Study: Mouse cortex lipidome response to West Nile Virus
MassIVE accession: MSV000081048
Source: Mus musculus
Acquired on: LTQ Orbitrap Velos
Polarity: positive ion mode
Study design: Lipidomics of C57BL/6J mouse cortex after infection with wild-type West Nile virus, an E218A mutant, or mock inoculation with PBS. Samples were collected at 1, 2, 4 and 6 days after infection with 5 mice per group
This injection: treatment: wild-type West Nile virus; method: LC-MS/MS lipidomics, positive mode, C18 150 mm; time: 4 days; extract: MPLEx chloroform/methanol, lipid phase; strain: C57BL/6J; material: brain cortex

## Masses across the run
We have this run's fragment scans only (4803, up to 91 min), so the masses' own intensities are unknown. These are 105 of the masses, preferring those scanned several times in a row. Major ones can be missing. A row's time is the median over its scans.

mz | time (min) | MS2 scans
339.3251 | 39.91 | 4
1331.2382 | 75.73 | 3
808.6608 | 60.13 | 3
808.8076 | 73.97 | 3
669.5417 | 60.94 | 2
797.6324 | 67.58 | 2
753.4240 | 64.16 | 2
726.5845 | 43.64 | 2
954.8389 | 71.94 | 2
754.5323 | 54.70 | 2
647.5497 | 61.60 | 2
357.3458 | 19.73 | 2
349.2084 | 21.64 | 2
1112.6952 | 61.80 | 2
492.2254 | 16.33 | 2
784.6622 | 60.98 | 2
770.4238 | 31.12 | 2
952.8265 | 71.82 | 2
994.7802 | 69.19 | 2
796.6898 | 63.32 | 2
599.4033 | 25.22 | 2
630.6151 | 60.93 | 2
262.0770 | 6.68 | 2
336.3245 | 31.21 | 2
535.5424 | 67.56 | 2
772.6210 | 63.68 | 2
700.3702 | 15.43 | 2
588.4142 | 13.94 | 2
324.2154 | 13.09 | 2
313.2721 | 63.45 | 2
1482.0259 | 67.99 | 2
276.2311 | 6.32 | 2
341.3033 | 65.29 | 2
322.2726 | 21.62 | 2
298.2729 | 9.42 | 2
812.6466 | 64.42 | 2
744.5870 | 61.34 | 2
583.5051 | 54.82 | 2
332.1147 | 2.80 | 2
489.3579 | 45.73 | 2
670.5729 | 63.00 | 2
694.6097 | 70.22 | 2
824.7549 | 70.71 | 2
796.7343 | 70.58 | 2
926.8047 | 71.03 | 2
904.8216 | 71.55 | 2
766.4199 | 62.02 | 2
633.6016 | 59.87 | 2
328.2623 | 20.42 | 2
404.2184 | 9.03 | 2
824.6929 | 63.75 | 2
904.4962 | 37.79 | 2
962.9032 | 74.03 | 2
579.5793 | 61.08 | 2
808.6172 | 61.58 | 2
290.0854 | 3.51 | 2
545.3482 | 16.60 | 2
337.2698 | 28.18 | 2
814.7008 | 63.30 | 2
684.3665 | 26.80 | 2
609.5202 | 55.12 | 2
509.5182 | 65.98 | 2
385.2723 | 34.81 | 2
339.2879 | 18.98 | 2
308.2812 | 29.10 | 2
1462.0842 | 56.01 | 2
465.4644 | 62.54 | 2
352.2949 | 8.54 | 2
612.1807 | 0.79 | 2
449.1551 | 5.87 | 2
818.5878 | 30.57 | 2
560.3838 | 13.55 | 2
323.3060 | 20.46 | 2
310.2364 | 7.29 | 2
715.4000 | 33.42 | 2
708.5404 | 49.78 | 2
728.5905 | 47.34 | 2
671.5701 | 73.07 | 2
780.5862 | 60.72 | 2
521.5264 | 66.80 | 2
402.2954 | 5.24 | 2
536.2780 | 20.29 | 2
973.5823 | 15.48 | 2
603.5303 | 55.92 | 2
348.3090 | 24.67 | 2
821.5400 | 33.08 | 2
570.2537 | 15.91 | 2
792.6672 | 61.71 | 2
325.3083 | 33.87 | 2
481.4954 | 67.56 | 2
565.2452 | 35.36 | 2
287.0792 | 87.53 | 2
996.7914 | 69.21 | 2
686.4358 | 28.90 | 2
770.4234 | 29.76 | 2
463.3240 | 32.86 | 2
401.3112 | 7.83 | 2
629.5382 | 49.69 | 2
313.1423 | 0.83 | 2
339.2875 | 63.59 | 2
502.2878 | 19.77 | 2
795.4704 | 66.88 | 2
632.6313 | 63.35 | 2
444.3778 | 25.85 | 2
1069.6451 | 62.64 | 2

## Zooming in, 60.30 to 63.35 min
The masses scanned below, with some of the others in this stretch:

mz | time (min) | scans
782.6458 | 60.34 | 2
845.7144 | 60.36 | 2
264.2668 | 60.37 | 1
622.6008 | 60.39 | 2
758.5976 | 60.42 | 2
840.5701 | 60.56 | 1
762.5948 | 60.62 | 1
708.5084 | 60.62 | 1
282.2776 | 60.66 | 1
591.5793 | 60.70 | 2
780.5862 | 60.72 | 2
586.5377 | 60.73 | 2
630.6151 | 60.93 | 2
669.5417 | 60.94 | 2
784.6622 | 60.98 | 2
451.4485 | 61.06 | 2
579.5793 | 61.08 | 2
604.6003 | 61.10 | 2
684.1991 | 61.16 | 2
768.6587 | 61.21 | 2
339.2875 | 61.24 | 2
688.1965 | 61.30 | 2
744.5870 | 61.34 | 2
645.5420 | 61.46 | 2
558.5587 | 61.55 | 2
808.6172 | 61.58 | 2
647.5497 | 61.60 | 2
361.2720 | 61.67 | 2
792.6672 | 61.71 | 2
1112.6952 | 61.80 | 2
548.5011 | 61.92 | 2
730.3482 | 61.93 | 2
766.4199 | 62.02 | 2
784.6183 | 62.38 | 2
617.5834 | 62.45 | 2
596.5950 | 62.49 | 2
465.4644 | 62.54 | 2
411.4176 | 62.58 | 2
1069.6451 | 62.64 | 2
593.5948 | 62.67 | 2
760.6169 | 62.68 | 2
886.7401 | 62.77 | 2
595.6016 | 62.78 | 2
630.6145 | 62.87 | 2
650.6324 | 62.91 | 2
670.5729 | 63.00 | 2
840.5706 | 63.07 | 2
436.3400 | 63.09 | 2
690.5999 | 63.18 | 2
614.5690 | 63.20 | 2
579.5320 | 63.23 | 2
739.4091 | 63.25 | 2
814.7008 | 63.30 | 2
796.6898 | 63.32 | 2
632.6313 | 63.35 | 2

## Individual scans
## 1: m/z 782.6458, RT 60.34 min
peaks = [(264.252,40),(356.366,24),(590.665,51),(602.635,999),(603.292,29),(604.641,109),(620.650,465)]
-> Composition C46H88NO8+; not identified further. Likely class: Sphingolipids. This scan alone may not settle the call.

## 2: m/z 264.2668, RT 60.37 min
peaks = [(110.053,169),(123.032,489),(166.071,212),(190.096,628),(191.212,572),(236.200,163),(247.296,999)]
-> Tentative composition C18H34N+. Another ion of the same compound would help confirm this.

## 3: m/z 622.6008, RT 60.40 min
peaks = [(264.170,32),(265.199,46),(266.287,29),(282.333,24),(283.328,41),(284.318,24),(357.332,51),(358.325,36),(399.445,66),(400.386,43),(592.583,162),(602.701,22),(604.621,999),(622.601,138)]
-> Reads as inorganic or metal-containing ion. This scan alone may not settle the call.

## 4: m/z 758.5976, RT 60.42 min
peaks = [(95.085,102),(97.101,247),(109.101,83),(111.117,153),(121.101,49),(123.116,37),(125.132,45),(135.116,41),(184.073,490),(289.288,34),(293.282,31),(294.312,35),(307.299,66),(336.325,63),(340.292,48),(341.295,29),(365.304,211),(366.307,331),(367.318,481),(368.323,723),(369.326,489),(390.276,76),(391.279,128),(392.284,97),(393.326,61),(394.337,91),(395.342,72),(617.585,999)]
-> Fragments with one fitting formula: 111.117 C8H15+, 109.101 C8H13+, 97.101 C7H13+, 95.085 C7H11+. No confident formula. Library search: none.

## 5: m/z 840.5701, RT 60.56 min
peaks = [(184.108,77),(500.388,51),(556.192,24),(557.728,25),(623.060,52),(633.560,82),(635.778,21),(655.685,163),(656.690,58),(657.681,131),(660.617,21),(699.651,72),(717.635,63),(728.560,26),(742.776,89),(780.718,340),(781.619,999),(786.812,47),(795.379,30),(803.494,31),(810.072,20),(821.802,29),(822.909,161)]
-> Tentative composition C46H83NO10P+.

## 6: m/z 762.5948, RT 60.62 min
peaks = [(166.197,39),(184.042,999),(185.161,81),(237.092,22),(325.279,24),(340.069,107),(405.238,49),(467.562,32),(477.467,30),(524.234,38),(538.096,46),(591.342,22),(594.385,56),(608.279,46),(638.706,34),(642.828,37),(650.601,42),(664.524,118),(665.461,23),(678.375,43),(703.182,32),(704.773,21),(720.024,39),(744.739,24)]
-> Tentative composition C42H85NO8P+. This scan alone may not settle the call.

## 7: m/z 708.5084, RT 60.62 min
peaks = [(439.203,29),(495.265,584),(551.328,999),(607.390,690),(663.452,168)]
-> Mass differences fit C2H7N to 663.452. Candidate ion formulas, none certain: C44H71NO4P+ 0.14. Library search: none.

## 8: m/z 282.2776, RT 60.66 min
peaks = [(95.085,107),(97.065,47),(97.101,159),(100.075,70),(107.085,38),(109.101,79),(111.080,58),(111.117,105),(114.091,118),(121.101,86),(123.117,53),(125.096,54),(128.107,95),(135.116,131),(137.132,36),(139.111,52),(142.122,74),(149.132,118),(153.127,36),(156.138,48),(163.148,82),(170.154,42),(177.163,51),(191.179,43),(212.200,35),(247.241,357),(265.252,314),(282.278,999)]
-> Tentatively the lipid FA 18:1 amide (C18H35NO, [M+H]+).
Peak formulas, by exact mass: m/z 282.278 C18H36NO+ precursor; m/z 265.252 C18H33O+ loss of NH3; m/z 247.241 C18H31+ loss of H2O + NH3; m/z 212.200 C13H26NO+ loss of C5H10; m/z 170.154 C10H20NO+; m/z 156.138 C9H18NO+; m/z 153.127 C10H17O+; m/z 149.132 C11H17+; m/z 142.122 C8H16NO+; m/z 139.111 C9H15O+; m/z 137.132 C10H17+; m/z 135.116 C10H15+; m/z 128.107 C7H14NO+; m/z 125.096 C8H13O+; m/z 123.117 C9H15+; m/z 121.101 C9H13+; m/z 114.091 C6H12NO+; m/z 111.117 C8H15+; m/z 111.080 C7H11O+; m/z 109.101 C8H13+; m/z 107.085 C8H11+; m/z 100.075 C5H10NO+; m/z 97.101 C7H13+; m/z 97.065 C6H9O+; m/z 95.085 C7H11+

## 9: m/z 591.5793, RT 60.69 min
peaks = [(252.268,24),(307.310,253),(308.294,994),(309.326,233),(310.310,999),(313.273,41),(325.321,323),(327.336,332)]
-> [M+H]+ of C38H74N2O2; a weak lead is N-[2-[[(Z)-octadec-9-enoyl]amino]ethyl]octadecanamide, CCCCCCCCC=CCCCCCCCC(=O)NCCNC(=O)CCCCCCCCCCCCCCCCC or something close to it. Likely class: Fatty Acyls.
Peak formulas, by exact mass: m/z 327.336 C20H43N2O+; m/z 325.321 C20H41N2O+; m/z 310.310 C20H40NO+; m/z 309.326 C20H41N2+; m/z 308.294 C20H38NO+; m/z 307.310 C20H39N2+

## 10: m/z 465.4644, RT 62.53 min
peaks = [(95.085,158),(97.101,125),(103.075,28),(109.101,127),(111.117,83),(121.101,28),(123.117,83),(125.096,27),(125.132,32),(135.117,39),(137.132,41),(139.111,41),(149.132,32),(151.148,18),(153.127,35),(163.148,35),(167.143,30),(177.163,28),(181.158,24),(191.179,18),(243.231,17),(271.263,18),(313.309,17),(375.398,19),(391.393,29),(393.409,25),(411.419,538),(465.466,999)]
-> Tentative composition C31H61O2+. Another ion of the same compound would help confirm this.
Peak formulas, by exact mass: m/z 465.466 C31H61O2+ precursor; m/z 411.419 C27H55O2+ loss of C4H6; m/z 393.409 C27H53O+ loss of C4H8O; m/z 391.393 C27H51O+ loss of C4H10O; m/z 181.158 C12H21O+; m/z 177.163 C13H21+; m/z 167.143 C11H19O+; m/z 163.148 C12H19+; m/z 153.127 C10H17O+; m/z 149.132 C11H17+; m/z 139.111 C9H15O+; m/z 137.132 C10H17+; m/z 135.117 C10H15+; m/z 125.132 C9H17+; m/z 125.096 C8H13O+; m/z 123.117 C9H15+; m/z 121.101 C9H13+; m/z 111.117 C8H15+; m/z 109.101 C8H13+; m/z 103.075 C5H11O2+; m/z 97.101 C7H13+; m/z 95.085 C7H11+

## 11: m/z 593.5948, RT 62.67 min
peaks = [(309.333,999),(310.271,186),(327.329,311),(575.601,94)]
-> Tentative composition C38H77N2O2+. Some main peaks are unassigned, so the spectrum may be mixed.

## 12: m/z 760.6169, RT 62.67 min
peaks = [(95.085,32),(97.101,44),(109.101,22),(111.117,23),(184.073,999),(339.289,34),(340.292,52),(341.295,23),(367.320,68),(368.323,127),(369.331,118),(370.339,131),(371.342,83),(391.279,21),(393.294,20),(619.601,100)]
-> Tentative composition C43H87NO7P+.
Peak formulas, by exact mass: m/z 619.601 C41H79O3+; m/z 367.320 C23H43O3+; m/z 184.073 C5H15NO4P+; m/z 97.101 C7H13+

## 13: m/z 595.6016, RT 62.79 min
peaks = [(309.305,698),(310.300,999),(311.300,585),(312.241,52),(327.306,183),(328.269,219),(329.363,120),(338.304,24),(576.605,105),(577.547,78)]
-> Tentative composition C38H77N2O2+. The selected precursor is its M+2 isotope peak.

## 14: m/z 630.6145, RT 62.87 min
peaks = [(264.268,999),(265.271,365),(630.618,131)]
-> Likely formula C42H81NO3 ([M+H-H2O]+, ion C42H80NO2+). Likely class: Sphingolipids.
Peak formulas, by exact mass: m/z 630.618 C42H80NO2+ precursor; m/z 264.268 C18H34N+

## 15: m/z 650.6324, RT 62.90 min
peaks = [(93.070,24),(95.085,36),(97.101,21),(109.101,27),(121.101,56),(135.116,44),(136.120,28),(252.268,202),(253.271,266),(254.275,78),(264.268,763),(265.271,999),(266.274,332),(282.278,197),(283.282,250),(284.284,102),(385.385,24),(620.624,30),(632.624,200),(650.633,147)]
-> Tentative composition C42H82NO3+. The selected precursor is its M+2 isotope peak.

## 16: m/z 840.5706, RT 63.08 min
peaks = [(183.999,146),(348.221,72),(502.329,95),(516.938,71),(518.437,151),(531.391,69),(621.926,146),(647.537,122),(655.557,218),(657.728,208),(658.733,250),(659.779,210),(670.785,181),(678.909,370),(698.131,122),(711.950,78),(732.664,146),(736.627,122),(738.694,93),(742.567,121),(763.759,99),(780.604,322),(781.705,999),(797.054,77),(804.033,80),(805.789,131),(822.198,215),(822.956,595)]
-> Tentative composition C46H83NO10P+.

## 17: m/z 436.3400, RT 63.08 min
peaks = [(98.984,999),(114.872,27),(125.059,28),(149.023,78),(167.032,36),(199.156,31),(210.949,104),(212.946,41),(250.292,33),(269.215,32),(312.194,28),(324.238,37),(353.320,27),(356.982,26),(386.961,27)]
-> Tentative composition C26H46NO4+. Some main peaks are unassigned, so the spectrum may be mixed.

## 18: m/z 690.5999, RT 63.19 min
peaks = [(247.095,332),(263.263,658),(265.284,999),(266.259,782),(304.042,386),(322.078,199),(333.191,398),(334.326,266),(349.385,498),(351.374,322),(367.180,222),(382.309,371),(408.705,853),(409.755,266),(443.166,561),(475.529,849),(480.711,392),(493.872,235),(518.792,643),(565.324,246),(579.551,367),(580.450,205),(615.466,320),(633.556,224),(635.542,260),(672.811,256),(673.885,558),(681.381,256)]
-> Composition C43H80NO5+; not identified further. This scan alone may not settle the call.

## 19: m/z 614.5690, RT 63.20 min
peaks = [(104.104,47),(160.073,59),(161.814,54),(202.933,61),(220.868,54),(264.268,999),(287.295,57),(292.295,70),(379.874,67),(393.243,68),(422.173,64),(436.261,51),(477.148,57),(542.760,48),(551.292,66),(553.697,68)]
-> Tentative composition C37H76NO5+.
Peak formulas, by exact mass: m/z 287.295 C18H39O2+; m/z 264.268 C18H34N+

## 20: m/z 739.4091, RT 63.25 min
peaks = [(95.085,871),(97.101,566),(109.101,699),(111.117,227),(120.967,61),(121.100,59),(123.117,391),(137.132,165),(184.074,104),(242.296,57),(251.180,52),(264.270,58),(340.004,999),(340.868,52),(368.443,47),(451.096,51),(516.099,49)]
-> Fragments with one fitting formula: 137.132 C10H17+, 123.117 C9H15+, 111.117 C8H15+, 109.101 C8H13+, 97.101 C7H13+, 95.085 C7H11+. Candidate ion formulas, none certain: C36H59N4O12+ 0.08. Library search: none.

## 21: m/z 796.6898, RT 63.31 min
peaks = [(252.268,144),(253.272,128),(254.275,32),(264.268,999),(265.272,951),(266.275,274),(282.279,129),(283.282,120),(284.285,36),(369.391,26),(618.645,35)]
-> Composition C48H92NO7+; not identified further. The selected precursor is its M+2 isotope peak.

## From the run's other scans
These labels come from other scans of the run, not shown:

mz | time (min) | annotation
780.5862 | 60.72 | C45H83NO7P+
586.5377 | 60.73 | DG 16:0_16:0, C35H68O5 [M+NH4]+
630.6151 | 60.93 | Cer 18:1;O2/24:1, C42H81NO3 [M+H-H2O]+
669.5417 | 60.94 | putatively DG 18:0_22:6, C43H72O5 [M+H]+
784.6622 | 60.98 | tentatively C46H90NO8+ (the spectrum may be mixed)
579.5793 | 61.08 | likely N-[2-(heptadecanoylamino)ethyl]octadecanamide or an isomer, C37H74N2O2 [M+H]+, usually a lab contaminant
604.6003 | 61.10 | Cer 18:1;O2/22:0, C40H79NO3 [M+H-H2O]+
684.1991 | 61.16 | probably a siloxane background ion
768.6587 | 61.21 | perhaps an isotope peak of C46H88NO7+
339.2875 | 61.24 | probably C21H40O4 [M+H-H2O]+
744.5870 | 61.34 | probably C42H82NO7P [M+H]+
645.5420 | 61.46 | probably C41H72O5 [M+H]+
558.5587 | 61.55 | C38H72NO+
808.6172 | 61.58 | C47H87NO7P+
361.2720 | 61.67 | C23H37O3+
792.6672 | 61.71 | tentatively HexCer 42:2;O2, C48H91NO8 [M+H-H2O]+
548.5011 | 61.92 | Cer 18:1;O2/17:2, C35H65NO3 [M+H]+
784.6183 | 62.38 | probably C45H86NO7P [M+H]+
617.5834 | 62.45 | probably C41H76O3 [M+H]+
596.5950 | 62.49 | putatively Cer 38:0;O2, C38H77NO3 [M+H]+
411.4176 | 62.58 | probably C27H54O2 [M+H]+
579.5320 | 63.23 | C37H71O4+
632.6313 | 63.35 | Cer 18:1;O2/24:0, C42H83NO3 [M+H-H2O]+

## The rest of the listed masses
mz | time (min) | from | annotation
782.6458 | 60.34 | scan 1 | probably C46H88NO8+
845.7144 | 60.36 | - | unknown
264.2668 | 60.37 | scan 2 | tentatively C18H34N+
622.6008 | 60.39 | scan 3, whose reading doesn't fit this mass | unknown
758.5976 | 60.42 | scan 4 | unknown
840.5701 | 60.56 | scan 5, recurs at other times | tentatively C46H83NO10P+ (perhaps background, or a peak's tail)
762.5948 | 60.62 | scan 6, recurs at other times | tentatively C42H85NO8P+ (perhaps background, or a peak's tail)
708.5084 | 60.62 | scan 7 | unknown
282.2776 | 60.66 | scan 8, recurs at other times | tentatively FA 18:1 amide, C18H35NO [M+H]+, usually a lab contaminant (perhaps background, or a peak's tail)
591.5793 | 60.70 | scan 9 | tentatively N-[2-[[(Z)-octadec-9-enoyl]amino]ethyl]octadecanamide or an isomer, C38H74N2O2 [M+H]+, usually a lab contaminant
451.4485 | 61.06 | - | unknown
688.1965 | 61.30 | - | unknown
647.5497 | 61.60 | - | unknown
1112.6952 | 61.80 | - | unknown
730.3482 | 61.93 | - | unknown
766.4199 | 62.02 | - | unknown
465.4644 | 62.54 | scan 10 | tentatively C31H61O2+
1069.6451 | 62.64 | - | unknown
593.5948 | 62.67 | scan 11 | tentatively C38H77N2O2+ (the spectrum may be mixed)
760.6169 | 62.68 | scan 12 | tentatively C43H87NO7P+
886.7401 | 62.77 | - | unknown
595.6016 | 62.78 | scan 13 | perhaps an isotope peak of C38H77N2O2+
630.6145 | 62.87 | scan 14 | probably C42H81NO3 [M+H-H2O]+
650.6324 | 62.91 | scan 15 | perhaps an isotope peak of C42H82NO3+
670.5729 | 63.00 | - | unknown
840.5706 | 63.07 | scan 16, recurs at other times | tentatively C46H83NO10P+ (perhaps background, or a peak's tail)
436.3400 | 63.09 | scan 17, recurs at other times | tentatively C26H46NO4+ (the spectrum may be mixed) (perhaps background, or a peak's tail)
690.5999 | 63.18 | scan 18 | probably C43H80NO5+
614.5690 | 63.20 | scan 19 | tentatively C37H76NO5+
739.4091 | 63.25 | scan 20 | unknown
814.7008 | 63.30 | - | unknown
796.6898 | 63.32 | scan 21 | perhaps an isotope peak of C48H92NO7+